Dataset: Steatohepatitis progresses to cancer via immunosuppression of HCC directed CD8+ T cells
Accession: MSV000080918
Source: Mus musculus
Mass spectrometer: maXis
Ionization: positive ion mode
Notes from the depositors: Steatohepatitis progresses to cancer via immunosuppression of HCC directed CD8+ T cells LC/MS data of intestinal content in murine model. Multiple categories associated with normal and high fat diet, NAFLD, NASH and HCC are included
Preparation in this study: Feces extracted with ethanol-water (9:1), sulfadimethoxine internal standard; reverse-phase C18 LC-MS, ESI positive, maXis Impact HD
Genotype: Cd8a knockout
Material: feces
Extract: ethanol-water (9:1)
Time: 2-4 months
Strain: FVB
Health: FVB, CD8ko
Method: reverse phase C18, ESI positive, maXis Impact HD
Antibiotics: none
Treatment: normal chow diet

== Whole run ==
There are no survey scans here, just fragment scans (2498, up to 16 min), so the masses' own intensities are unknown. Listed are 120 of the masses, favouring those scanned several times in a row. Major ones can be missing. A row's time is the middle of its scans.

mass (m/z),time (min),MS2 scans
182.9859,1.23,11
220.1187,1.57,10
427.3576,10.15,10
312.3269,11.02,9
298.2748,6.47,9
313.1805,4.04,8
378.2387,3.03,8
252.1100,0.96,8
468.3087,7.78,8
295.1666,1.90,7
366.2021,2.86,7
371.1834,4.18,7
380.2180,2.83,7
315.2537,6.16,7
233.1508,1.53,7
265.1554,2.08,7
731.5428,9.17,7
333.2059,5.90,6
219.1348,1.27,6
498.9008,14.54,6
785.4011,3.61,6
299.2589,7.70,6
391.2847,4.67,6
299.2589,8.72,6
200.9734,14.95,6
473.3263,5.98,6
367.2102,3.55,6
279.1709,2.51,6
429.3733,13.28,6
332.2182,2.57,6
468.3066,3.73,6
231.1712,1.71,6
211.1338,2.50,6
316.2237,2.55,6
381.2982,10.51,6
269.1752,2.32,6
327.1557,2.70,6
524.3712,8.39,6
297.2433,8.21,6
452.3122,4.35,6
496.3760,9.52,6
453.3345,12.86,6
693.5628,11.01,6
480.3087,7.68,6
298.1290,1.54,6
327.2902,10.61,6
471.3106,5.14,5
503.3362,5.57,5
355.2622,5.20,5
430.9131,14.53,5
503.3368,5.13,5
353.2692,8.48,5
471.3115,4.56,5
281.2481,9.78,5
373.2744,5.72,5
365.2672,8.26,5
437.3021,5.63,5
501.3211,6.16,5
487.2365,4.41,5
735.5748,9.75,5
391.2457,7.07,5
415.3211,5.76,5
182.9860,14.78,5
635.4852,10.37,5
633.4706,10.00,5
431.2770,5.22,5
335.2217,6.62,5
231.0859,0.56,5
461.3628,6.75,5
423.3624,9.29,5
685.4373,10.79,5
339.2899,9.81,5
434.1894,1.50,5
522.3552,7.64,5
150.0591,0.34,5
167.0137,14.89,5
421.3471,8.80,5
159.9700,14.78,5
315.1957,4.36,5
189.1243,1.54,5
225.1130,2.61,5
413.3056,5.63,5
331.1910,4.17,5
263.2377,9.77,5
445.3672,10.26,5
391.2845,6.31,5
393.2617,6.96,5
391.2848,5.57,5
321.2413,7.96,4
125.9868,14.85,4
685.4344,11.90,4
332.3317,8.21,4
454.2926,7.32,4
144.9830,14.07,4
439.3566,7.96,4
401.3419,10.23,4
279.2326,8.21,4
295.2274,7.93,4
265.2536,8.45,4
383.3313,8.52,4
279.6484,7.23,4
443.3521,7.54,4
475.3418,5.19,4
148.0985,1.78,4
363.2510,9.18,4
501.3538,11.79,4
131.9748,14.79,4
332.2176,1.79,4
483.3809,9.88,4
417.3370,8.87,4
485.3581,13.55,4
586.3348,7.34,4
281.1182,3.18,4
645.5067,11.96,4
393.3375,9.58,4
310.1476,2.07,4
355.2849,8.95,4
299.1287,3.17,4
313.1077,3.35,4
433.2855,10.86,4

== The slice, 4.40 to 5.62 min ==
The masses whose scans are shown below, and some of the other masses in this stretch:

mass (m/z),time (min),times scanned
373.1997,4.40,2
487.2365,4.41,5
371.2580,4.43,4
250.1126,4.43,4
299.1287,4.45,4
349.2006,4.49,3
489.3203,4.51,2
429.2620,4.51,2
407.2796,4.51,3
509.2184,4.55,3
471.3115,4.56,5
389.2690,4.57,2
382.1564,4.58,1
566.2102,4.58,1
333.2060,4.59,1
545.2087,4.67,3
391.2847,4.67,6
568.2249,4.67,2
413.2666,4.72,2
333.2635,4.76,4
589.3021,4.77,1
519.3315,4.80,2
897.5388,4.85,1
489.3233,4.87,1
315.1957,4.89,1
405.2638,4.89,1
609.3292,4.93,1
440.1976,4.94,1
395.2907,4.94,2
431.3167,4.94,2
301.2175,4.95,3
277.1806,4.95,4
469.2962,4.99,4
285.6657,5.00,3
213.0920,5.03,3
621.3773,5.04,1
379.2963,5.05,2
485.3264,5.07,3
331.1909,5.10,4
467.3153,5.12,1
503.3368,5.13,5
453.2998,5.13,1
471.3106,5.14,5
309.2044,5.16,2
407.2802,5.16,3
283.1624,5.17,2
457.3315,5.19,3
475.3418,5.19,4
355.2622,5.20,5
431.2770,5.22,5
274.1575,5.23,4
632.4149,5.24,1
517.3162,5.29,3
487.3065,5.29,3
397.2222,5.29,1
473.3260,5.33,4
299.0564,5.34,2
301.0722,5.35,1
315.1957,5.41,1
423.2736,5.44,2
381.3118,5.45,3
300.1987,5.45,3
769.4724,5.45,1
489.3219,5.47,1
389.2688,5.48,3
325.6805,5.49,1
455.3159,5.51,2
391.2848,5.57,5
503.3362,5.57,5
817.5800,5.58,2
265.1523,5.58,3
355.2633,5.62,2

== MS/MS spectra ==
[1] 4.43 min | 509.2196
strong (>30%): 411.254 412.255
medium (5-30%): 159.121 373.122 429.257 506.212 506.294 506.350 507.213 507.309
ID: Ion formula probably C24H38NaO8S+.

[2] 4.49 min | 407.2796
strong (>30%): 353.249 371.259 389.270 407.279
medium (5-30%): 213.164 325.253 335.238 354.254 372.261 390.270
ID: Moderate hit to 3-alpha-7-beta-12-keto, CC(CCC(=O)O)C1CCC2C3C(O)CC4CC(O)CCC4(C)C3CC(=O)C12C; C24H38O5 as [M+H]+. The formula is firmer than the structure. Ambiguous: 7-Ketodeoxycholic acid (CC(CCC(=O)O)C1CCC2C3C(=O)CC4CC(O)CCC4(C)C3CC(O)C12C) fits too. (Lipids and lipid-like molecules / Steroids and steroid derivatives).
Peak formulas, by exact mass: 213.164 C16H21+; 325.253 C23H33O+; 335.238 C24H31O+; 353.249 C24H33O2+; 371.259 C24H35O3+; 389.270 C24H37O4+; 407.279 C24H39O5+ (precursor)

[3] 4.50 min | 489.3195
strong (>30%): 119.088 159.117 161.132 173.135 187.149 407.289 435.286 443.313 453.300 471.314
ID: Ion formula C29H45O6+; adduct and structure open.
Peak formulas, by exact mass: 159.117 C12H15+; 161.132 C12H17+; 187.149 C14H19+; 443.313 C28H43O4+; 453.300 C29H41O4+; 471.314 C29H43O5+
Possible structures for C29H44O6 [M+H]+ (probability): CC1(C)CCC2(C(=O)O)CCC3=C(CCC4C3(C)CCC3C4(C)CC(O)C(O)C3(C)C(=O)O)C2C1: 12%; none of these: 88%

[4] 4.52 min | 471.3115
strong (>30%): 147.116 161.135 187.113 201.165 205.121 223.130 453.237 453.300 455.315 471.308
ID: Ion formula C29H43O5+; adduct and structure open.

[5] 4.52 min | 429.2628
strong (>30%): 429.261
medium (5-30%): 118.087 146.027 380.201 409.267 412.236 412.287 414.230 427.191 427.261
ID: Comes out with scan 2, and together they fit one molecule, C24H38O5, as [M+H]+ there and [M+Na]+ here. The ion is then C24H38NaO5+.

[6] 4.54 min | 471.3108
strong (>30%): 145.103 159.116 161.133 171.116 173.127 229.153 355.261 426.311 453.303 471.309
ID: Ion formula probably C29H43O5+.

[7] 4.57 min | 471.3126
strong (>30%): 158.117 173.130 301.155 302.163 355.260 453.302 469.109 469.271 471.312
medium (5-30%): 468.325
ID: Ion formula C29H43O5+; adduct and structure open. This scan alone may not settle the call.

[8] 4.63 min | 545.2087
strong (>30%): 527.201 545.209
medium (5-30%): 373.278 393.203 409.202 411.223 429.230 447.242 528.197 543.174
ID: Neutral losses: H2O to 527.201. Ranked ion formulas (unconfirmed): C26H38KN2O6S+ 0.09.

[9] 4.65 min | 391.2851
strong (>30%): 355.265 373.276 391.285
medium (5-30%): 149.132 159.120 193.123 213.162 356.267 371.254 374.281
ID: Ion formula C24H39O4+; adduct and structure open. This scan alone may not settle the call.
Peak formulas, by exact mass: 149.132 C11H17+; 193.123 C12H17O2+; 355.265 C24H35O2+; 373.276 C24H37O3+

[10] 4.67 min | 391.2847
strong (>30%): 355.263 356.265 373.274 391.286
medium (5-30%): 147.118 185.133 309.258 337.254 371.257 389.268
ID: Likely cholic acid, CC(CCC(=O)O)C1CCC2C3C(O)CC4CC(O)CCC4(C)C3CC(O)C12C or a close isomer (C24H40O5, [M+H-H2O]+). Class: Steroids and steroid derivatives.
Peak formulas, by exact mass: 147.118 C11H15+; 185.133 C14H17+; 309.258 C23H33+; 337.254 C24H33O+; 355.263 C24H35O2+; 373.274 C24H37O3+; 391.286 C24H39O4+ (precursor)
Possible structures (probability): cholic acid, CC(CCC(=O)O)C1CCC2C3C(O)CC4CC(O)CCC4(C)C3CC(O)C12C as [M+H-H2O]+: 35%; CC(CCC(=O)O)C1CCC2C3CCC4CC(O)CCC4(C)C34OC4CC12C as [M+H]+: 4%; 3beta-Hydroxy-11-oxo-5beta-cholan-24-oic Acid, CC(CCC(=O)O)C1CCC2C3CCC4CC(O)CCC4(C)C3C(=O)CC12C as [M+H]+: 4%; CC(CCC(=O)O)C1CCC2C3C(O)CC4CC(O)CCC4(C)C3C(O)CC12C as [M+H-H2O]+: 4%; 3alpha,12alpha,15alpha-Trihydroxy-5beta-cholan-24-oic Acid, CC(CCC(=O)O)C1CC(O)C2C3CCC4CC(O)CCC4(C)C3CC(O)C12C as [M+H-H2O]+: 4%; none of these: 49%

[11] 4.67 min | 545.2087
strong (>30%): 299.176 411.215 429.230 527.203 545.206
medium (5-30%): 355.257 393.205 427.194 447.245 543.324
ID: Unknown.

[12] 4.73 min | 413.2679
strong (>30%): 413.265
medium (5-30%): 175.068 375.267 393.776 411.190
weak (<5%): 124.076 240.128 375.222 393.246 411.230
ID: Ion formula probably C24H38NaO4+. This scan alone may not settle the call.

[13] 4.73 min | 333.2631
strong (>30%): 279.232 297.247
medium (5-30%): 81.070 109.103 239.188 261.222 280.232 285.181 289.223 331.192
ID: Ion formula probably C18H37O5+.

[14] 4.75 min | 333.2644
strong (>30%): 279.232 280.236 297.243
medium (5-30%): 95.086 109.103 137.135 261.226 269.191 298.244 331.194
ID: Ion formula probably C18H37O5+.
Peak formulas, by exact mass: 95.086 C7H11+; 109.103 C8H13+; 279.232 C18H31O2+; 297.243 C18H33O3+

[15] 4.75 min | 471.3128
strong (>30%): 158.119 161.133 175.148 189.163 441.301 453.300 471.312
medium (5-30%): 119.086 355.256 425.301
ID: Ion formula probably C29H43O5+. This scan alone may not settle the call.

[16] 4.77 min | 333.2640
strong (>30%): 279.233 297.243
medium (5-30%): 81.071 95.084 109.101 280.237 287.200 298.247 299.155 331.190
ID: Likely formula C18H36O5 ([M+H]+, ion C18H37O5+). Class: Fatty Acyls.
Peak formulas, by exact mass: 81.071 C6H9+; 109.101 C8H13+; 279.233 C18H31O2+; 297.243 C18H33O3+

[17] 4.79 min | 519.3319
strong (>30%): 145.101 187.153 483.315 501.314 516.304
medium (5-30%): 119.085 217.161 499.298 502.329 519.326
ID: Ion formula probably C30H47O7+.

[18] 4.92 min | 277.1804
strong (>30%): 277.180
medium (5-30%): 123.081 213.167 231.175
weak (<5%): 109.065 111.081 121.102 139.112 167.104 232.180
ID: Tentatively 13-Keto-8(14)-Podocarpen-18-oic acid, CC1(C(=O)O)CCCC2(C)C3CCC(=O)C=C3CCC12 (C17H24O3, [M+H]+).
Peak formulas, by exact mass: 109.065 C7H9O+; 111.081 C7H11O+; 121.102 C9H13+; 123.081 C8H11O+; 139.112 C9H15O+; 231.175 C16H23O+; 277.180 C17H25O3+ (precursor)
Possible structures for C17H24O3 [M+H]+ (probability): 13-Keto-8(14)-Podocarpen-18-oic acid, CC1(C(=O)O)CCCC2(C)C3CCC(=O)C=C3CCC12: 59%; CC1(C(=O)O)CCC2C(CCC3=CC(=O)CCC32C)C1: 4%; CC(C)=C1CC(C)(C(=O)O)C23CCCC12CC(=O)CC3: 3%; none of these: 34%

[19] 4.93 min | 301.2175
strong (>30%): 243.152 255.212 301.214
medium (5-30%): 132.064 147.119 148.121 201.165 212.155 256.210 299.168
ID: Neutral losses: CH2O2 to 255.212.

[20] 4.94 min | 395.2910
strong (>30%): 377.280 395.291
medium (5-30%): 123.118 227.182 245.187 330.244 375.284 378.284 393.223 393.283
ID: Ion formula probably C22H39N2O4+. This scan alone may not settle the call.

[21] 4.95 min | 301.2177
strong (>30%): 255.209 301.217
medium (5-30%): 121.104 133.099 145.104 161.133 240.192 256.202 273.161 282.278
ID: Ion formula probably C20H29O2+.

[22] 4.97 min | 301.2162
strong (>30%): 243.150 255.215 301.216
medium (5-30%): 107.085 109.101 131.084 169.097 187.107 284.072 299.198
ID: No annotation.

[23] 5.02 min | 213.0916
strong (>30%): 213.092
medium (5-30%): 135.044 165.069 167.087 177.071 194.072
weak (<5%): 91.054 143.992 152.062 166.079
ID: Ion formula C14H13O2+; adduct and structure open.
Peak formulas, by exact mass: 91.054 C7H7+; 135.044 C8H7O2+; 165.069 C13H9+; 167.087 C13H11+; 177.071 C14H9+; 213.092 C14H13O2+ (precursor)

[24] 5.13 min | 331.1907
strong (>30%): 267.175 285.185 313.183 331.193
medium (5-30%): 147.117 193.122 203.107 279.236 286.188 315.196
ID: Ion formula C20H27O4+; adduct and structure open.
Peak formulas, by exact mass: 147.117 C11H15+; 193.122 C12H17O2+; 203.107 C13H15O2+; 267.175 C19H23O+; 285.185 C19H25O2+; 313.183 C20H25O3+; 331.193 C20H27O4+ (precursor)

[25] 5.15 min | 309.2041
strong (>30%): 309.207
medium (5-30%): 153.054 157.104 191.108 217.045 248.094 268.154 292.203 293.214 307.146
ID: Ion formula probably C18H29O4+. This scan alone may not settle the call.

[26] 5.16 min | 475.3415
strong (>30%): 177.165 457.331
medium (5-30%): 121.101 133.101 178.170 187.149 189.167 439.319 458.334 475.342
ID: Likely formula C29H46O5 ([M+H]+, ion C29H47O5+).
Peak formulas, by exact mass: 121.101 C9H13+; 133.101 C10H13+; 177.165 C13H21+; 187.149 C14H19+; 439.319 C29H43O3+; 457.331 C29H45O4+; 475.342 C29H47O5+ (precursor)

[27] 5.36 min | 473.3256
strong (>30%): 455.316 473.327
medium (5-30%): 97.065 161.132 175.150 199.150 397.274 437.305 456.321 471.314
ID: Ion formula C29H45O5+; adduct and structure open.
Peak formulas, by exact mass: 97.065 C6H9O+; 161.132 C12H17+; 175.150 C13H19+; 199.150 C15H19+; 397.274 C26H37O3+; 437.305 C29H41O3+; 455.316 C29H43O4+; 473.327 C29H45O5+ (precursor)

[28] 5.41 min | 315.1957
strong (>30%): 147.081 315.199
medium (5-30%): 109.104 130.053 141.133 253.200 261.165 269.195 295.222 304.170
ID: Ion formula C20H27O3+; adduct and structure open.
Peak formulas, by exact mass: 147.081 C10H11O+; 261.165 C20H21+; 315.199 C20H27O3+ (precursor)

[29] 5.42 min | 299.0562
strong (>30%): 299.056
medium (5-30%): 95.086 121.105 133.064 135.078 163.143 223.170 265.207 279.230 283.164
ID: Ion formula probably C16H11O6+. This scan alone may not settle the call.

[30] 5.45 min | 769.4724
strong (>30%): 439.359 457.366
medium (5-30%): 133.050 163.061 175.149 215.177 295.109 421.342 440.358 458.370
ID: Ion formula C41H69O13+; adduct and structure open.
Peak formulas, by exact mass: 133.050 C5H9O4+; 163.061 C6H11O5+; 175.149 C13H19+; 439.359 C30H47O2+; 457.366 C30H49O3+

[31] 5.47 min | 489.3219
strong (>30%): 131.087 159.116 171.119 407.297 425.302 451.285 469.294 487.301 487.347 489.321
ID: Ion formula C29H45O6+; adduct and structure open.
Peak formulas, by exact mass: 131.087 C10H11+; 159.116 C12H15+; 407.297 C28H39O2+; 425.302 C28H41O3+; 489.321 C29H45O6+ (precursor)

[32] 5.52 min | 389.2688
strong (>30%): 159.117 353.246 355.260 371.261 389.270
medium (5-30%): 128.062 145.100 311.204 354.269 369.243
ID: Ion formula C24H37O4+; adduct and structure open.

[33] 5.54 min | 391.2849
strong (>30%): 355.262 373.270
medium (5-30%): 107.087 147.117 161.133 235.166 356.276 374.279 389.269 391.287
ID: Ion formula C24H39O4+; adduct and structure open. Class: Steroids and steroid derivatives.
Peak formulas, by exact mass: 107.087 C8H11+; 147.117 C11H15+; 161.133 C12H17+; 355.262 C24H35O2+; 391.287 C24H39O4+ (precursor)
Possible structures (probability): 3beta-Hydroxy-11-oxo-5beta-cholan-24-oic Acid, CC(CCC(=O)O)C1CCC2C3CCC4CC(O)CCC4(C)C3C(=O)CC12C as [M+H]+: 6%; cholic acid, CC(CCC(=O)O)C1CCC2C3C(O)CC4CC(O)CCC4(C)C3CC(O)C12C as [M+H-H2O]+: 4%; 3a,7k-chenodeoxy-cholic-acid, CC(CCC(=O)O)C1CCC2C3C(=O)CC4CC(O)CCC4(C)C3CCC12C as [M+H]+: 4%; none of these: 86%

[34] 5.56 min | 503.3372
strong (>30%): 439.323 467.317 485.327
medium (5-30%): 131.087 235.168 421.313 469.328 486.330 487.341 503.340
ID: Likely formula C30H46O6 ([M+H]+, ion C30H47O6+). Class: Prenol lipids.
Peak formulas, by exact mass: 131.087 C10H11+; 235.168 C15H23O2+; 421.313 C29H41O2+; 439.323 C29H43O3+; 467.317 C30H43O4+; 485.327 C30H45O5+

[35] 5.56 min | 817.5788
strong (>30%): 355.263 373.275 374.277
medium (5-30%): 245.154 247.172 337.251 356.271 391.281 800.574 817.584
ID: Ion formula probably C48H81O10+.
Peak formulas, by exact mass: 245.154 C16H21O2+; 337.251 C24H33O+; 355.263 C24H35O2+; 373.275 C24H37O3+; 817.584 C48H81O10+ (precursor)

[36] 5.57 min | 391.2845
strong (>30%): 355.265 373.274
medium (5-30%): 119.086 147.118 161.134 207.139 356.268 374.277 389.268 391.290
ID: Ion formula C24H39O4+; adduct and structure open. Class: Steroids and steroid derivatives.
Peak formulas, by exact mass: 119.086 C9H11+; 147.118 C11H15+; 161.134 C12H17+; 207.139 C13H19O2+; 355.265 C24H35O2+; 373.274 C24H37O3+
Possible structures (probability): 3beta-Hydroxy-11-oxo-5beta-cholan-24-oic Acid, CC(CCC(=O)O)C1CCC2C3CCC4CC(O)CCC4(C)C3C(=O)CC12C as [M+H]+: 6%; cholic acid, CC(CCC(=O)O)C1CCC2C3C(O)CC4CC(O)CCC4(C)C3CC(O)C12C as [M+H-H2O]+: 4%; 3a,7k-chenodeoxy-cholic-acid, CC(CCC(=O)O)C1CCC2C3C(=O)CC4CC(O)CCC4(C)C3CCC12C as [M+H]+: 4%; none of these: 86%

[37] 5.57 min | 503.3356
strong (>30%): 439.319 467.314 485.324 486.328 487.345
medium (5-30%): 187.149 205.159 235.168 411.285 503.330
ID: Likely formula C30H46O6 ([M+H]+, ion C30H47O6+).
Peak formulas, by exact mass: 187.149 C14H19+; 205.159 C14H21O+; 235.168 C15H23O2+; 439.319 C29H43O3+; 467.314 C30H43O4+; 485.324 C30H45O5+
Possible structures for C30H46O6 [M+H]+ (probability): Medicagenic acid, CC1(C)CCC2(C(=O)O)CCC3(C)C(=CCC4C5(C)CC(O)C(O)C(C)(C(=O)O)C5CCC43C)C2C1: 16%; ilexgeninA, CC1CCC2(C(=O)O)CCC3(C)C(=CCC4C5(C)CCC(O)C(C)(C(=O)O)C5CCC43C)C2C1(C)O: 10%; CC1CCC2(C(=O)O)CCC3(C)C(=CCC4C5(C)CC(O)C(O)C(C)(C=O)C5CCC43C)C2C1(C)O: 4%; none of these: 70%

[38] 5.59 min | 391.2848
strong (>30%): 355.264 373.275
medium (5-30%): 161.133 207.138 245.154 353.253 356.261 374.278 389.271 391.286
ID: Ion formula C24H39O4+; adduct and structure open.
Peak formulas, by exact mass: 161.133 C12H17+; 207.138 C13H19O2+; 245.154 C16H21O2+; 355.264 C24H35O2+; 373.275 C24H37O3+; 391.286 C24H39O4+ (precursor)
Possible structures (probability): 3beta-Hydroxy-11-oxo-5beta-cholan-24-oic Acid, CC(CCC(=O)O)C1CCC2C3CCC4CC(O)CCC4(C)C3C(=O)CC12C as [M+H]+: 6%; cholic acid, CC(CCC(=O)O)C1CCC2C3C(O)CC4CC(O)CCC4(C)C3CC(O)C12C as [M+H-H2O]+: 4%; 3a,7k-chenodeoxy-cholic-acid, CC(CCC(=O)O)C1CCC2C3C(=O)CC4CC(O)CCC4(C)C3CCC12C as [M+H]+: 4%; none of these: 86%

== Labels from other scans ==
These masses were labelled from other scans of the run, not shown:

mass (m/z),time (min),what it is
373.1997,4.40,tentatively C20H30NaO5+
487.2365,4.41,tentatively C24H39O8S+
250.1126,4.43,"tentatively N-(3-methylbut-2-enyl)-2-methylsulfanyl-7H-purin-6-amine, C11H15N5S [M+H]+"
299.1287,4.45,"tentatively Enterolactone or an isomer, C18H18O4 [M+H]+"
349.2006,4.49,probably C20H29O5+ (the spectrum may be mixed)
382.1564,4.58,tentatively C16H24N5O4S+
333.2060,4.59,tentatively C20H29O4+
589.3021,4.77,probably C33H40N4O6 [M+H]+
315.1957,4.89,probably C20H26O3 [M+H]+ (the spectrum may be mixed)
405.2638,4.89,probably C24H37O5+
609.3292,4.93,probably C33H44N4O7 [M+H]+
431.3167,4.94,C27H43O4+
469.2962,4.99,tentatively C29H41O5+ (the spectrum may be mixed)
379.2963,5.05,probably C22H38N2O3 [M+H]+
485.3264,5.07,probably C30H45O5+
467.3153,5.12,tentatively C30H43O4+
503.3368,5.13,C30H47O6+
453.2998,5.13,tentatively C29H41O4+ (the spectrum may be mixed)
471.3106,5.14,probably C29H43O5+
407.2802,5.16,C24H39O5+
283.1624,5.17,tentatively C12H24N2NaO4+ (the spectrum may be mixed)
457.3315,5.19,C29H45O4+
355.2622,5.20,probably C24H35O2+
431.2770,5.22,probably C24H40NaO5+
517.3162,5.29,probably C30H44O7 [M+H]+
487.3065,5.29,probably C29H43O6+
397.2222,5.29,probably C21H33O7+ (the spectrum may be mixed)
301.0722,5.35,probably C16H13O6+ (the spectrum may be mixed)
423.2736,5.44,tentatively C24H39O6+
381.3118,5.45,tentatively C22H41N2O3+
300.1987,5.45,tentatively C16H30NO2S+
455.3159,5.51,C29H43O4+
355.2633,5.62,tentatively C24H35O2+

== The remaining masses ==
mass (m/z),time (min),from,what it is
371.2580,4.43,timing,probably [M+H-2H2O]+ of the molecule that gives 407.2796 (tentatively 3-alpha-7-beta-12-keto or an isomer)
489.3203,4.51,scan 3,C29H45O6+
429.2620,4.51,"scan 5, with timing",probably [M+Na]+ of the molecule that gives 407.2796 (tentatively 3-alpha-7-beta-12-keto or an isomer)
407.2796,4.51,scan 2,"tentatively 3-alpha-7-beta-12-keto or an isomer, C24H38O5 [M+H]+"
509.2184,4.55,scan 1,tentatively C24H38NaO8S+
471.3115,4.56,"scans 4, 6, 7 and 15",probably C29H43O5+
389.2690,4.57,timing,probably [M+H-H2O]+ of the molecule that gives 407.2796 (tentatively 3-alpha-7-beta-12-keto or an isomer)
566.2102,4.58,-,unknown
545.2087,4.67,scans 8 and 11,unknown
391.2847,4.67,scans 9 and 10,"likely cholic acid or an isomer, C24H40O5 [M+H-H2O]+"
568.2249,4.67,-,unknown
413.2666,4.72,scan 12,tentatively C24H38NaO4+
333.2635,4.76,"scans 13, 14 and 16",probably C18H36O5 [M+H]+
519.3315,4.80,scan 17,tentatively C30H47O7+
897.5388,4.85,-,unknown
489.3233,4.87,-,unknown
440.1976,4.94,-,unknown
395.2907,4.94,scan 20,tentatively C22H39N2O4+
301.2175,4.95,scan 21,tentatively C20H29O2+
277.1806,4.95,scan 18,"tentatively 13-Keto-8(14)-Podocarpen-18-oic acid, C17H24O3 [M+H]+"
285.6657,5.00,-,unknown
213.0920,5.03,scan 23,C14H13O2+
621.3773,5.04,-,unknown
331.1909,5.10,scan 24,C20H27O4+
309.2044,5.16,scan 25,tentatively C18H29O4+
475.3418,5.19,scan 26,probably C29H46O5 [M+H]+
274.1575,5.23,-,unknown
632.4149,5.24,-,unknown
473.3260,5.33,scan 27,C29H45O5+
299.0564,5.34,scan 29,tentatively C16H11O6+
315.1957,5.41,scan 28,C20H27O3+
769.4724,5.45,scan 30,C41H69O13+
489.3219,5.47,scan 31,C29H45O6+
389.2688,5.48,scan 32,probably C24H37O4+
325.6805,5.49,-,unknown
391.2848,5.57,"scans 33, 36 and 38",C24H39O4+
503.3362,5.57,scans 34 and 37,probably C30H46O6 [M+H]+
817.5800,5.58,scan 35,tentatively C48H81O10+
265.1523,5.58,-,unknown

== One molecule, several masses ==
- At 4.51 min, 4 masses probably come from one molecule, tentatively 3-alpha-7-beta-12-keto or an isomer (C24H38O5): 407.2796 [M+H]+, 429.2620 [M+Na]+, 389.2690 [M+H-H2O]+ and 371.2580 [M+H-2H2O]+.